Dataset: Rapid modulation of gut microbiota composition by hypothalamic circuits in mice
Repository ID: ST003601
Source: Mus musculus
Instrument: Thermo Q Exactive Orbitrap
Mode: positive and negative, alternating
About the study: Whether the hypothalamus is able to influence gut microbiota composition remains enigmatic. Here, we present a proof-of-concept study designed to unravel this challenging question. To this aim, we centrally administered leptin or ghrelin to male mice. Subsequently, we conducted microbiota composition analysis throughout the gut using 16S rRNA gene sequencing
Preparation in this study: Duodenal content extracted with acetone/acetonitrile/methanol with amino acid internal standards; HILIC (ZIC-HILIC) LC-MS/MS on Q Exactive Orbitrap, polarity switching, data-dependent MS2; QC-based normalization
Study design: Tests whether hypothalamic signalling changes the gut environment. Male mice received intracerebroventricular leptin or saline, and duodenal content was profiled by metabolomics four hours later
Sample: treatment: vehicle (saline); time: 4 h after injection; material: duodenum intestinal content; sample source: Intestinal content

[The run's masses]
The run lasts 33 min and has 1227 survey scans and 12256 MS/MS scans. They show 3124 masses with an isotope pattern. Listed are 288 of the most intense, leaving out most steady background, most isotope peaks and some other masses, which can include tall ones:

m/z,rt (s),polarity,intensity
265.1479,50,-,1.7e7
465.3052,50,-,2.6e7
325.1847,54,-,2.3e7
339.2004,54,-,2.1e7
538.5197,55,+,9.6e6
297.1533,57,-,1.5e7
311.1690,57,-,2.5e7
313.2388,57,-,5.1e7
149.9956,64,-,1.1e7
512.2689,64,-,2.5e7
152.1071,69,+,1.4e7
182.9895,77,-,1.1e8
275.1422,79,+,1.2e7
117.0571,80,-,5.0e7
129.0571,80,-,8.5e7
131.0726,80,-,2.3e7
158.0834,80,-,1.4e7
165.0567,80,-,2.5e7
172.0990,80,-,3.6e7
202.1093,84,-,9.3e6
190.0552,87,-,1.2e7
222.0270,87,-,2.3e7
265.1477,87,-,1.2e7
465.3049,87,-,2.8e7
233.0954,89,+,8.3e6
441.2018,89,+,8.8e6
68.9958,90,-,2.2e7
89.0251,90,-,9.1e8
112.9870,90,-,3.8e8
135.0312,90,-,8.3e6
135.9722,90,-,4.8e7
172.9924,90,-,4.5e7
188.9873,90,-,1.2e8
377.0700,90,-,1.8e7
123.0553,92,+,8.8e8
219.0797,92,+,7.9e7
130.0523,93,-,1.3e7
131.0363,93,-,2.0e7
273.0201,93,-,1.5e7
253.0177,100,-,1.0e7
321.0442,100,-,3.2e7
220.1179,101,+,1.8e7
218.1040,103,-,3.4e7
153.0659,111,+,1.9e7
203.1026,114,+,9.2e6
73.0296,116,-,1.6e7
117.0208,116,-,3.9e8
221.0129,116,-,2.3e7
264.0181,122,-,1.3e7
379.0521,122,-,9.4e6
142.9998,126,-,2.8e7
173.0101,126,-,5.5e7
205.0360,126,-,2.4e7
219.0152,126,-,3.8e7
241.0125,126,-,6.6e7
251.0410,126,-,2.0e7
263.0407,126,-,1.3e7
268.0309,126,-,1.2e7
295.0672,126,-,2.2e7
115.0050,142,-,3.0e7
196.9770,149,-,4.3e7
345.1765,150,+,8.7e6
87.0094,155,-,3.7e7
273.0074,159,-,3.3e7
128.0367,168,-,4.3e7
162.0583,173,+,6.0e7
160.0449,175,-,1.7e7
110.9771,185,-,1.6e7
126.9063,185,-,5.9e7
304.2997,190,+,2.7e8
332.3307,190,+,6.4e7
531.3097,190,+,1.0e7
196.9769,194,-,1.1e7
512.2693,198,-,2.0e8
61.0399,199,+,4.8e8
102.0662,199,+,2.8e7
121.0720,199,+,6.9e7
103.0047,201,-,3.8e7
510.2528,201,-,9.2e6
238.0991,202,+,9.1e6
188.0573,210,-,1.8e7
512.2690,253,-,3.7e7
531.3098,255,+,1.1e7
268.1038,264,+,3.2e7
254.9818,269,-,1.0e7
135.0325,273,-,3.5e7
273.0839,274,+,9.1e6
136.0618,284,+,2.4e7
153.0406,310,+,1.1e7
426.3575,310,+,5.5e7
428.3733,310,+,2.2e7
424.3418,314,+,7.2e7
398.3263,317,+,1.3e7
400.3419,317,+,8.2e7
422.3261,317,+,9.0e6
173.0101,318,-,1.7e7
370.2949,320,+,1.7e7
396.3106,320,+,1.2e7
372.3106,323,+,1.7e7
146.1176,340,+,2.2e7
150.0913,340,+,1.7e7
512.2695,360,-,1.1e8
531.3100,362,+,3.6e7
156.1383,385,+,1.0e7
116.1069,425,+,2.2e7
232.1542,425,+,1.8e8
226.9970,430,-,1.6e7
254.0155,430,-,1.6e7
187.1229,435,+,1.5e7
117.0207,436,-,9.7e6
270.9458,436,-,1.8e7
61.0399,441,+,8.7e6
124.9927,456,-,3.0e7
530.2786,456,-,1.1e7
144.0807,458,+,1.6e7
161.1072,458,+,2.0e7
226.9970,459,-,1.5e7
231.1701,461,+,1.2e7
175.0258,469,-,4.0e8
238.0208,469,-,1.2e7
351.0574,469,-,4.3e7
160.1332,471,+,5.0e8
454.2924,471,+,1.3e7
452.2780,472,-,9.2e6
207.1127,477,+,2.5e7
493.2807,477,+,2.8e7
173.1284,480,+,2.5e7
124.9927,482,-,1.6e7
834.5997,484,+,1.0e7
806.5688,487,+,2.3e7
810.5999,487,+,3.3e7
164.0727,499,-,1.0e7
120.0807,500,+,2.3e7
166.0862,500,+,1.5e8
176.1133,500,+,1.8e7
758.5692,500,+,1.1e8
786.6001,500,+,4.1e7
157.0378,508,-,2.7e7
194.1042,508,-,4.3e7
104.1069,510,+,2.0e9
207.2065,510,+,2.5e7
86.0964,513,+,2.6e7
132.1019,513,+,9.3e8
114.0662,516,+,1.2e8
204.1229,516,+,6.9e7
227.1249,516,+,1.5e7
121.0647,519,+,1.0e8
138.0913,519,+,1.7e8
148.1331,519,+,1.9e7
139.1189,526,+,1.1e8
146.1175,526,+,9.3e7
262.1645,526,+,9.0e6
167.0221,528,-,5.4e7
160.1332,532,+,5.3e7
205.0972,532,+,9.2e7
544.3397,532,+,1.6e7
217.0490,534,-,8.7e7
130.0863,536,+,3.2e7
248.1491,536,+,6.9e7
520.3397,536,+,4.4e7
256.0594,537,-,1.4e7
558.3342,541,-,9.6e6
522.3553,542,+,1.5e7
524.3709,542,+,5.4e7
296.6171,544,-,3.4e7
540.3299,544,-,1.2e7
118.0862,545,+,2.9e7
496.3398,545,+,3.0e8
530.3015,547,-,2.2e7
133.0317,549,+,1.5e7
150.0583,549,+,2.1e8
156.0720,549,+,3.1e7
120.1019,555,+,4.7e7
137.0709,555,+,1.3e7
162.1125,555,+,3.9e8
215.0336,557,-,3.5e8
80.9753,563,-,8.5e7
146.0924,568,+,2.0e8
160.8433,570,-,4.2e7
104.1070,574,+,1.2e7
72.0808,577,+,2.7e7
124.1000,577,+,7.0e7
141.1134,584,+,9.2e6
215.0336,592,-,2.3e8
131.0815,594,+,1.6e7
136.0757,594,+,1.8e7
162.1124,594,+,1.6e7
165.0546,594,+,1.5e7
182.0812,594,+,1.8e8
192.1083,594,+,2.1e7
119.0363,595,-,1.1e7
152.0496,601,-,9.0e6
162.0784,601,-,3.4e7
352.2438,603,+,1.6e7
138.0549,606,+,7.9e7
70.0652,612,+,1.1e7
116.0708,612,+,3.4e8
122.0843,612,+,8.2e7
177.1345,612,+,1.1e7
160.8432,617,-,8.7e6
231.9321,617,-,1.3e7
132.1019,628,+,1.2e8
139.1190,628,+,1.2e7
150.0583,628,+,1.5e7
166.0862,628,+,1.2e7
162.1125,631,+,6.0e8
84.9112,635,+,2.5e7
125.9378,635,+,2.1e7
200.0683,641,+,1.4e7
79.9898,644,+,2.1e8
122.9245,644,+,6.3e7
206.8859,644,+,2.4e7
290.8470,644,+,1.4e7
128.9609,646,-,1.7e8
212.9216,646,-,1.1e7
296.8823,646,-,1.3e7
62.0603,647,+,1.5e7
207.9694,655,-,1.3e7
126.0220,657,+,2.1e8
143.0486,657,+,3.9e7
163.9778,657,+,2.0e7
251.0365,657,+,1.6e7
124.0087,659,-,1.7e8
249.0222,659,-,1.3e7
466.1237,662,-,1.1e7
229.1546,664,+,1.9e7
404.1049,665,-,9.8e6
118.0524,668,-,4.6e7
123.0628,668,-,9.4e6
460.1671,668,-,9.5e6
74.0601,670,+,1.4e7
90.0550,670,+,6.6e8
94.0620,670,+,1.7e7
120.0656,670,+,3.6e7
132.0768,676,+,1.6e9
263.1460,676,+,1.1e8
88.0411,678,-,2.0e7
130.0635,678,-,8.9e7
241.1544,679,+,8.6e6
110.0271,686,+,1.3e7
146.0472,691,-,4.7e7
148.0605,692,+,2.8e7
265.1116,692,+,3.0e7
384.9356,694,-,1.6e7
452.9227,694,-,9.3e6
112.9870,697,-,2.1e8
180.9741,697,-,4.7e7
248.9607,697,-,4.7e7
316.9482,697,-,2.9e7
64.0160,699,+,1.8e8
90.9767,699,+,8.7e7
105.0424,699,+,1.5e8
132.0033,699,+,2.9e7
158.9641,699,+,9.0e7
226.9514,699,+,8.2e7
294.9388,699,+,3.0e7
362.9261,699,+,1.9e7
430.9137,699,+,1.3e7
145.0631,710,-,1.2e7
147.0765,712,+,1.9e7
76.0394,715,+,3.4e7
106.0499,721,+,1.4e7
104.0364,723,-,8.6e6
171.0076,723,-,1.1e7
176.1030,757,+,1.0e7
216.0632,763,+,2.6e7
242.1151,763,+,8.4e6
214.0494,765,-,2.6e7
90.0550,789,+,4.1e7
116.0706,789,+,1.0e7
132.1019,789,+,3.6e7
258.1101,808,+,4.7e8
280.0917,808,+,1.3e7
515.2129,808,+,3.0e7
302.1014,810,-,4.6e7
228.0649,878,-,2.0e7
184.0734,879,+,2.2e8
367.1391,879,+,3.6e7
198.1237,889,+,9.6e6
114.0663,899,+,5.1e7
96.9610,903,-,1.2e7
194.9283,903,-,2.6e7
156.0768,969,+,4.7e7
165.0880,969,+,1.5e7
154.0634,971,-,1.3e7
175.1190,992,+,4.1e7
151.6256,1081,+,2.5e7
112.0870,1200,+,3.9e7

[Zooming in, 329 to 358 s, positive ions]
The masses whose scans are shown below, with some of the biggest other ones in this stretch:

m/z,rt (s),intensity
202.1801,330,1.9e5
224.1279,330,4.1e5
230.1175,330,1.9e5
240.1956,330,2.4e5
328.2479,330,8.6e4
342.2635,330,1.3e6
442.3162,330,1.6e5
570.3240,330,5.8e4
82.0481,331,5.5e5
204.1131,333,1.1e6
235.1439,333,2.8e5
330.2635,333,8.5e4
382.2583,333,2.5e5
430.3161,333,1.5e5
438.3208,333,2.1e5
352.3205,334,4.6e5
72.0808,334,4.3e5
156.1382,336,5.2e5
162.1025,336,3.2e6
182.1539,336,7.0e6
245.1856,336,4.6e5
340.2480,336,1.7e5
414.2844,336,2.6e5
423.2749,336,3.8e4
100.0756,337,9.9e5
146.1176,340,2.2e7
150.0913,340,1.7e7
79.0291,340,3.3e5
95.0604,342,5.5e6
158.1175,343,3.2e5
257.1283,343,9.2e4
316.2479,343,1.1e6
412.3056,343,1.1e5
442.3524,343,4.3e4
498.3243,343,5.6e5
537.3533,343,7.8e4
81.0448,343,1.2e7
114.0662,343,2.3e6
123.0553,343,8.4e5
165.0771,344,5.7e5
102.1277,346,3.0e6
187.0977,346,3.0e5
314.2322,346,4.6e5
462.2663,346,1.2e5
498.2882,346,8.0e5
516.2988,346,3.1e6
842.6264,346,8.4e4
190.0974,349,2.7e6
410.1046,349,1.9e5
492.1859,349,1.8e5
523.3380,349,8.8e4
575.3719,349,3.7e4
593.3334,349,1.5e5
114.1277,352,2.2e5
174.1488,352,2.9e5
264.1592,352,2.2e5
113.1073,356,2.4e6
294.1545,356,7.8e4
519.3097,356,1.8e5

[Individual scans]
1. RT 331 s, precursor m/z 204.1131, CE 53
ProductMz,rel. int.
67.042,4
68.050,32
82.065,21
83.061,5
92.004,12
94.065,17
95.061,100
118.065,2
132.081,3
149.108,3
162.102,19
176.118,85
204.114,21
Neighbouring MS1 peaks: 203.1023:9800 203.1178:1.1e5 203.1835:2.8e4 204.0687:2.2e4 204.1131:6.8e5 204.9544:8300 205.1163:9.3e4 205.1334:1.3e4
Ion C11H14N3O+, likely [M+H]+ of C11H13N3O; structure open. Estimated probability 0.92.
Annotated peaks: m/z 204.114 precursor; m/z 176.118 C10H14N3+ (loss of CO); m/z 162.102 C9H12N3+ (loss of C2H2O); m/z 95.061 C5H7N2+; m/z 94.065 C6H8N+; m/z 83.061 C4H7N2+; m/z 82.065 C5H8N+; m/z 68.050 C4H6N+

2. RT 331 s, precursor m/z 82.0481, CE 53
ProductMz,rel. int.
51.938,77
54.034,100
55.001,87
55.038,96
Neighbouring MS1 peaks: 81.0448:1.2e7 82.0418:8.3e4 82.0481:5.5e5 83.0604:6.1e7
The ion is C4H5N2+. What was isolated is the M+1 isotope of that ion.

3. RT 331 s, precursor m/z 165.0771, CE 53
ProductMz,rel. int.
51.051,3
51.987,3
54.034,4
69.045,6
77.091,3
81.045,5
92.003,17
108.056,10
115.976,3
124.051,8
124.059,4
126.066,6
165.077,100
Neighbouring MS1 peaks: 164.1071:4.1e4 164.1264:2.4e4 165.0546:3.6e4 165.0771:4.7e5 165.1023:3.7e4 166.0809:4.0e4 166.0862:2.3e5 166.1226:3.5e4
The ion is C7H9N4O+. Estimated probability 0.96.
Annotated peaks: m/z 165.077 precursor; m/z 126.066 C5H8N3O+ (loss of C2HN); m/z 124.051 C5H6N3O+ (loss of C2H3N); m/z 108.056 C5H6N3+ (loss of C2H3NO); m/z 81.045 C4H5N2+ (loss of C3H4N2O); m/z 69.045 C3H5N2+ (loss of C4H4N2O); m/z 54.034 C3H4N+

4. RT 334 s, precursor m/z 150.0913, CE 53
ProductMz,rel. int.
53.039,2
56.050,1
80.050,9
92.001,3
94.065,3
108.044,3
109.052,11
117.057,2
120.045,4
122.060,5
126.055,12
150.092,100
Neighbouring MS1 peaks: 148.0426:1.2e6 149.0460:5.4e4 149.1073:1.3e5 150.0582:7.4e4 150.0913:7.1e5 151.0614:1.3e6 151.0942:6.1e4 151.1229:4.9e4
The ion is C9H12NO+. Estimated probability 0.97.
Annotated peaks: m/z 150.092 precursor; m/z 122.060 C7H8NO+ (loss of C2H4); m/z 120.045 C7H6NO+ (loss of C2H6); m/z 117.057 C8H7N+•; m/z 109.052 C6H7NO+•; m/z 108.044 C6H6NO+ (loss of C3H6); m/z 94.065 C6H8N+ (loss of C3H4O); m/z 80.050 C5H6N+ (loss of C4H6O); m/z 56.050 C3H6N+ (loss of C6H6O); m/z 53.039 C4H5+ (loss of C5H7NO)

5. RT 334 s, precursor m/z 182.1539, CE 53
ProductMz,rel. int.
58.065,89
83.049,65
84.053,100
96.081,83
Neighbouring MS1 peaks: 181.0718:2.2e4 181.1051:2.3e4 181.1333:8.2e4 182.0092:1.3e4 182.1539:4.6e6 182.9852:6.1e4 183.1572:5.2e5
The ion is C11H20NO+. Estimated probability 0.97.
Structure candidates for C11H19NO [M+H]+, most likely first: CN1CC2CC3(CCC3)C(C1)C2O 0.07; CC1CN(C)CC2C(C)C(=O)CC12 0.04; not listed 0.89
Annotated peaks: m/z 96.081 C6H10N+ (loss of C5H10O); m/z 83.049 C5H7O+ (loss of C6H13N); m/z 58.065 C3H8N+

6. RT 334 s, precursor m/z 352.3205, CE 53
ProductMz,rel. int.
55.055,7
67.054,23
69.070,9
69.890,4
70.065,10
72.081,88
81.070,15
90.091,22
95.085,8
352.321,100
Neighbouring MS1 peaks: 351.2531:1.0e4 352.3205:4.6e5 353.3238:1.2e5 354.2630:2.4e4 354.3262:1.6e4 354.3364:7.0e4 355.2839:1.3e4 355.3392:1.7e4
[M+H]+ of C22H41NO2; a weak lead is 2-(dimethylamino)ethyl (9Z,12Z)-octadeca-9,12-dienoate, CCCCCC=CCC=CCCCCCCCC(=O)OCCN(C)C or something close to it. Estimated probability 0.56. Class: Fatty Acyls.
Annotated peaks: m/z 352.321 precursor; m/z 95.085 C7H11+; m/z 90.091 C4H12NO+; m/z 81.070 C6H9+; m/z 72.081 C4H10N+; m/z 70.065 C4H8N+; m/z 69.070 C5H9+; m/z 67.054 C5H7+; m/z 55.055 C4H7+

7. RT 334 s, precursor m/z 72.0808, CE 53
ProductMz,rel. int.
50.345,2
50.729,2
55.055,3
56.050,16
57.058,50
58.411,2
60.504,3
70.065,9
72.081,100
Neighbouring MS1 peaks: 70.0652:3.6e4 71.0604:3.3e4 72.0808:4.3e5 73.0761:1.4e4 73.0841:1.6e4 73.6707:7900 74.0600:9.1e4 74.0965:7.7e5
The ion is C4H10N+. May be an in-source fragment. Estimated probability 1.00.
Annotated peaks: m/z 72.081 precursor; m/z 56.050 C3H6N+ (loss of CH4); m/z 55.055 C4H7+ (loss of NH3)

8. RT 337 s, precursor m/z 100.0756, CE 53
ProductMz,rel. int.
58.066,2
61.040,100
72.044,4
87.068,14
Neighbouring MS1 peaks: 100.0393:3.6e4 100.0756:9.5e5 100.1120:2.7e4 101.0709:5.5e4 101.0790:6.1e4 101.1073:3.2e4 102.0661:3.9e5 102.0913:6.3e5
The ion is C5H10NO+. Much of the strong signal is not assigned to this ion.

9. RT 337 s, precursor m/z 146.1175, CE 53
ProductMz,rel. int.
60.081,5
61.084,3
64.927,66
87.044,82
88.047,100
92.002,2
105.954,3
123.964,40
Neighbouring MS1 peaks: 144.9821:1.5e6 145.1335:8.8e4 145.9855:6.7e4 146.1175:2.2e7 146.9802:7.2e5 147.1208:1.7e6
The ion is C7H16NO2+. Much of the strong signal is not assigned to this ion.

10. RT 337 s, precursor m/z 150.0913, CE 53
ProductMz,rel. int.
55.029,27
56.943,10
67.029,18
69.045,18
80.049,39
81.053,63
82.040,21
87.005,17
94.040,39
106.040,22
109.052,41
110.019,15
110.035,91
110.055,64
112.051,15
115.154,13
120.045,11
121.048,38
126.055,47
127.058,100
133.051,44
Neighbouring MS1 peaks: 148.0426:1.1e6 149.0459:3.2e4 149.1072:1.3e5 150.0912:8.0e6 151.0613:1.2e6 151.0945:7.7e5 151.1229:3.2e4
The ion is C9H12NO+. This scan alone may not settle the call. Much of the strong signal is not assigned to this ion.

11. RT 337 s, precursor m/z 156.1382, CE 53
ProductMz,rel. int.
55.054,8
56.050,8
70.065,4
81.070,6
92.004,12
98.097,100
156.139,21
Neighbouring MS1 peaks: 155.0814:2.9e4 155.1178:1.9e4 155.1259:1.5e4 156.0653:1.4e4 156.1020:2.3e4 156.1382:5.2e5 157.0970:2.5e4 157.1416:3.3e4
Ion C9H18NO+, likely [M+H]+ of C9H17NO; structure open. Estimated probability 0.70.
Structure candidates for C9H17NO [M+H]+, most likely first: 1-[(2S)-1-methylpiperidin-2-yl]propan-2-one, CC(=O)CC1CCCCN1C 0.05; pinidinone, CC(=O)CC1CCCC(C)N1 0.05; not listed 0.90
Annotated peaks: m/z 156.139 precursor; m/z 98.097 C6H12N+ (loss of C3H6O); m/z 81.070 C6H9+ (loss of C3H9NO); m/z 70.065 C4H8N+ (loss of C5H10O); m/z 56.050 C3H6N+; m/z 55.054 C4H7+

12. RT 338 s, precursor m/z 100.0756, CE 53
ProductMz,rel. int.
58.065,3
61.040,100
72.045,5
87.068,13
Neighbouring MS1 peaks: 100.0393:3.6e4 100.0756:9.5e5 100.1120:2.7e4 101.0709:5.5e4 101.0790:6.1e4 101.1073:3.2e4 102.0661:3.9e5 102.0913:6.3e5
Ion C5H10NO+, likely [M+H]+ of C5H9NO; structure open. Much of the strong signal is not assigned to this ion.

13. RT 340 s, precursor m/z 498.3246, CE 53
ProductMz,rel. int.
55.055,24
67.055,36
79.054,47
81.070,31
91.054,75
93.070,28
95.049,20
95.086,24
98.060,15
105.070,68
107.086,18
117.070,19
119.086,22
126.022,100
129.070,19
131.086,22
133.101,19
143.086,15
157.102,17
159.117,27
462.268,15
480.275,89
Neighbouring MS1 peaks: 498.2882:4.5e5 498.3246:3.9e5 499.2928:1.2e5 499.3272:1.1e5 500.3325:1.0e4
Tentative composition C27H48NO5S+. This spectrum alone may not be enough to confirm it. Estimated probability 0.72. The spectrum may be mixed.
Structure candidates for C27H47NO5S [M+H]+, most likely first: CC(CCC(=O)NCCS(C)=O)C1CCC2C3C(O)C(O)C4CC(O)CCC4(C)C3CCC12C (in silico) 0.11; CC(CCC(=O)NCCS(C)=O)C1CCC2C3C(O)CC4CC(O)CCC4(C)C3CC(O)C12C 0.03; not listed 0.86
Annotated peaks: m/z 159.117 C12H15+; m/z 157.102 C12H13+; m/z 143.086 C11H11+; m/z 133.101 C10H13+; m/z 131.086 C10H11+; m/z 129.070 C10H9+; m/z 126.022 C2H8NO3S+; m/z 119.086 C9H11+; m/z 117.070 C9H9+; m/z 107.086 C8H11+; m/z 105.070 C8H9+; m/z 98.060 C5H8NO+; m/z 95.086 C7H11+; m/z 95.049 C6H7O+; m/z 93.070 C7H9+; m/z 91.054 C7H7+; m/z 81.070 C6H9+; m/z 79.054 C6H7+; m/z 67.055 C5H7+; m/z 55.055 C4H7+

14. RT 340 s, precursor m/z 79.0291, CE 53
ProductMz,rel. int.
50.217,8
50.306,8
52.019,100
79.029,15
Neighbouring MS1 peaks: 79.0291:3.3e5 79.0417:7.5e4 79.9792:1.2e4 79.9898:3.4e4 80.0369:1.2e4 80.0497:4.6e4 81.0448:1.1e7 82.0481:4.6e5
Ion C4H3N2+, likely [M+H]+ of C4H2N2; structure open. This scan alone may not settle the call. Estimated probability 0.77.
Annotated peaks: m/z 79.029 precursor; m/z 52.019 C3H2N+ (loss of HCN)

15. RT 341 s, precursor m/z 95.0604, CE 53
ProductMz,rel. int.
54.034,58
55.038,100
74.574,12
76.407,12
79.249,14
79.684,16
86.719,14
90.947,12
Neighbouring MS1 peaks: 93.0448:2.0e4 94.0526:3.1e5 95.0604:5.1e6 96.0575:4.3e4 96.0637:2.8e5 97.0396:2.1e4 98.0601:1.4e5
The ion is C5H7N2+. May be an in-source fragment. Much of the strong signal is not assigned to this ion.

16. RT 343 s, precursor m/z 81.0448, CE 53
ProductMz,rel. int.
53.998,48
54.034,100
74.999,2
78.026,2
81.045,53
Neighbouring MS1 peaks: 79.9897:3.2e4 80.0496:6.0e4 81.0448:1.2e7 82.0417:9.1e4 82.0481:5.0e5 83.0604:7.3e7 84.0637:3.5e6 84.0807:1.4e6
Ion C4H5N2+, likely [M+H]+ of C4H4N2; structure open. This scan alone may not settle the call. Estimated probability 0.72.
Annotated peaks: m/z 81.045 precursor; m/z 54.034 C3H4N+ (loss of HCN)

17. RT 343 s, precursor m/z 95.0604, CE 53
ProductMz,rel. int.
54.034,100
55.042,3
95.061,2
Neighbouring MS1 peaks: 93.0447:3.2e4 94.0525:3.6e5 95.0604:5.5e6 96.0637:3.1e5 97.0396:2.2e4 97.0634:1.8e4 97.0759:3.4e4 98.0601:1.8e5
The ion is C5H7N2+. May be an in-source fragment. Estimated probability 1.00.
Annotated peaks: m/z 95.061 precursor; m/z 54.034 C3H4N+ (loss of C2H3N)

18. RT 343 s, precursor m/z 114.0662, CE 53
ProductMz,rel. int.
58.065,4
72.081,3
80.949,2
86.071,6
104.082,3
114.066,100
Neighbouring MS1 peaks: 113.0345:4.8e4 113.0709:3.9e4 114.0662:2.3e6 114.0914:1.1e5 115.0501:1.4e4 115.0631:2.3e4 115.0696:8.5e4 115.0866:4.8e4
Ion C4H8N3O+, likely [M+H]+ of C4H7N3O; structure open. Estimated probability 0.81.
Structure candidates for C4H7N3O [M+H]+, most likely first: Creatinine, CN1CC(=O)NC1=N 0.28; not listed 0.72
Annotated peaks: m/z 114.066 precursor; m/z 86.071 C3H8N3+ (loss of CO); m/z 58.065 C3H8N+ (loss of CN2O)

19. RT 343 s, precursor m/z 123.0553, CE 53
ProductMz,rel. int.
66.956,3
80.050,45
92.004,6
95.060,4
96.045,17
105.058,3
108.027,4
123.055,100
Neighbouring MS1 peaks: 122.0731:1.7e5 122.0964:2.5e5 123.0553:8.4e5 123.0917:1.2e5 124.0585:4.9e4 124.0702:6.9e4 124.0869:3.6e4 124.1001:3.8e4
Likely Nicotinamide, NC(=O)c1cccnc1 (C6H6N2O, [M+H]+). Estimated probability 0.88. Class: Pyridines and derivatives.
Structure candidates for C6H6N2O [M+H]+, most likely first: Nicotinamide, NC(=O)c1cccnc1 0.88; Isonicotinamide, NC(=O)c1ccncc1 0.04; not listed 0.08
Annotated peaks: m/z 123.055 precursor; m/z 96.045 C5H6NO+ (loss of HCN); m/z 95.060 C5H7N2+ (loss of CO); m/z 80.050 C5H6N+ (loss of HNCO)

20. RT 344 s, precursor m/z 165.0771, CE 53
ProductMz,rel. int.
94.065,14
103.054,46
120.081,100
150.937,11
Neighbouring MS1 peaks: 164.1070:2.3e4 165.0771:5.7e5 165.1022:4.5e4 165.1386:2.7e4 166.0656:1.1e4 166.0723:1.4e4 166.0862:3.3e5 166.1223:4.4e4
The ion is C7H9N4O+. This scan alone may not settle the call. Much of the strong signal is not assigned to this ion.

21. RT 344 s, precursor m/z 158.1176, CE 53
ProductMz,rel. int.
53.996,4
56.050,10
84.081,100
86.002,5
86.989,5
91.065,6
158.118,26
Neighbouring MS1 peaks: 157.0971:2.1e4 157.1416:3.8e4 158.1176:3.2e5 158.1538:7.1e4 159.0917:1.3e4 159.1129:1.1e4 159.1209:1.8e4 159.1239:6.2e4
Ion C8H16NO2+, likely [M+H]+ of C8H15NO2; structure open. Estimated probability 0.89.
Structure candidates for C8H15NO2 [M+H]+, most likely first: Pipecolic acid ethyl ester, CCOC(=O)C1CCCCN1 0.44; methyl 2-piperidin-2-ylacetate, COC(=O)CC1CCCCN1 0.05; not listed 0.51
Annotated peaks: m/z 158.118 precursor; m/z 84.081 C5H10N+ (loss of C3H6O2); m/z 56.050 C3H6N+

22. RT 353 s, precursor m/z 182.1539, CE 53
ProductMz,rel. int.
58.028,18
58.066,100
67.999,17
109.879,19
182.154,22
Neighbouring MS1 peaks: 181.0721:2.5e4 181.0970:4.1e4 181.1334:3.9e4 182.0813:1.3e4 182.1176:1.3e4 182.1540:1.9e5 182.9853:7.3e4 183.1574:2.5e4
The ion is C11H20NO+. Estimated probability 0.97.
Structure candidates for C11H19NO [M+H]+, most likely first: CC1CN(C)CC2C(C)C(=O)CC12 0.06; CC(C)=C1CCC(CN(C)C)C1=O 0.04; not listed 0.90
Annotated peaks: m/z 182.154 precursor; m/z 58.066 C3H8N+; m/z 58.028 C2H4NO+

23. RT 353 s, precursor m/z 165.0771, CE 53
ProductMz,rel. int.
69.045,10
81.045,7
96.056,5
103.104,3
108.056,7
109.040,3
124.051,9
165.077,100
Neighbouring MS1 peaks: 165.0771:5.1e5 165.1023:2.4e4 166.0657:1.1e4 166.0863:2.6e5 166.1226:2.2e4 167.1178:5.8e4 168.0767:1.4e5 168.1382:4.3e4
The ion is C7H9N4O+. Estimated probability 1.00.
Annotated peaks: m/z 165.077 precursor; m/z 124.051 C5H6N3O+ (loss of C2H3N); m/z 109.040 C5H5N2O+ (loss of C2H4N2); m/z 108.056 C5H6N3+ (loss of C2H3NO); m/z 96.056 C4H6N3+ (loss of C3H3NO); m/z 81.045 C4H5N2+ (loss of C3H4N2O); m/z 69.045 C3H5N2+ (loss of C4H4N2O)

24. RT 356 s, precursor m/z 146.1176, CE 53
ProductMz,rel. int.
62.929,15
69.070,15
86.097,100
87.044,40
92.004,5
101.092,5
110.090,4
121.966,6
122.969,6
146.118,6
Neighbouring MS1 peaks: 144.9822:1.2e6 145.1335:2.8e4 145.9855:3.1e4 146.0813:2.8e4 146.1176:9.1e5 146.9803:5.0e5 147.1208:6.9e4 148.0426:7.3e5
The ion is C7H16NO2+. Estimated probability 1.00. Class: Carboxylic acids and derivatives.
Annotated peaks: m/z 146.118 precursor; m/z 87.044 C4H7O2+ (loss of C3H9N); m/z 86.097 C5H12N+ (loss of C2H4O2); m/z 69.070 C5H9+ (loss of C2H7NO2)

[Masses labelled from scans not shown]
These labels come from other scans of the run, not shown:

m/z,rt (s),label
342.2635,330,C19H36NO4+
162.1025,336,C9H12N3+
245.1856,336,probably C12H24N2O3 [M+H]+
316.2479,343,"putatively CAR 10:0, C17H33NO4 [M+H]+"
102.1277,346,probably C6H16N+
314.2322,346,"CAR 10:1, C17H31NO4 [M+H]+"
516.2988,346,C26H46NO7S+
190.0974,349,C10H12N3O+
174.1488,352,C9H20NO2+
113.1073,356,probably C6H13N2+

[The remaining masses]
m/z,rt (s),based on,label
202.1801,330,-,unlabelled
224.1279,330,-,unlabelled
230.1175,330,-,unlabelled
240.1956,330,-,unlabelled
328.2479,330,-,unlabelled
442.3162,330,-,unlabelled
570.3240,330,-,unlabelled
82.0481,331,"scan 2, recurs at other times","perhaps an isotope peak of C4H5N2+ (perhaps background, or a peak's tail)"
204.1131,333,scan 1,probably C11H13N3O [M+H]+
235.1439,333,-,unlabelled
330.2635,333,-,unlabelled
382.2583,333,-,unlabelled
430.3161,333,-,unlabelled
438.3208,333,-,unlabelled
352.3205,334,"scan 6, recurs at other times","tentatively 2-(dimethylamino)ethyl (9Z,12Z)-octadeca-9,12-dienoate or an isomer, C22H41NO2 [M+H]+ (perhaps background, or a peak's tail)"
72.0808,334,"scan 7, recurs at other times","C4H10N+ (perhaps background, or a peak's tail)"
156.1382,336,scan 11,probably C9H17NO [M+H]+
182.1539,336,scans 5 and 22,C11H20NO+
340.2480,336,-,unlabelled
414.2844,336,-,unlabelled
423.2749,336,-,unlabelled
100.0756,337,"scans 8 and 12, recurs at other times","probably C5H9NO [M+H]+ (the spectrum may be mixed) (perhaps background, or a peak's tail)"
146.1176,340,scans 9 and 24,probably C7H16NO2+ (the spectrum may be mixed)
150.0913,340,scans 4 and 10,C9H12NO+
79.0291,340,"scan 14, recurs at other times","probably C4H2N2 [M+H]+ (perhaps background, or a peak's tail)"
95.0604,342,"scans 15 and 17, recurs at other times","probably C5H7N2+ (the spectrum may be mixed) (perhaps background, or a peak's tail)"
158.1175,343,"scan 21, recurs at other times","probably C8H15NO2 [M+H]+ (perhaps background, or a peak's tail)"
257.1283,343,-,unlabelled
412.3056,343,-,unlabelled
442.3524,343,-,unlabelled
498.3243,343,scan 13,tentatively C27H48NO5S+ (the spectrum may be mixed)
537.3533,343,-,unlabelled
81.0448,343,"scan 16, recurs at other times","probably C4H4N2 [M+H]+ (perhaps background, or a peak's tail)"
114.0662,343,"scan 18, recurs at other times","probably C4H7N3O [M+H]+ (perhaps background, or a peak's tail)"
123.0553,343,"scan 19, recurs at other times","likely Nicotinamide, C6H6N2O [M+H]+ (perhaps background, or a peak's tail)"
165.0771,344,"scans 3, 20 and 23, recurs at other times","C7H9N4O+ (perhaps background, or a peak's tail)"
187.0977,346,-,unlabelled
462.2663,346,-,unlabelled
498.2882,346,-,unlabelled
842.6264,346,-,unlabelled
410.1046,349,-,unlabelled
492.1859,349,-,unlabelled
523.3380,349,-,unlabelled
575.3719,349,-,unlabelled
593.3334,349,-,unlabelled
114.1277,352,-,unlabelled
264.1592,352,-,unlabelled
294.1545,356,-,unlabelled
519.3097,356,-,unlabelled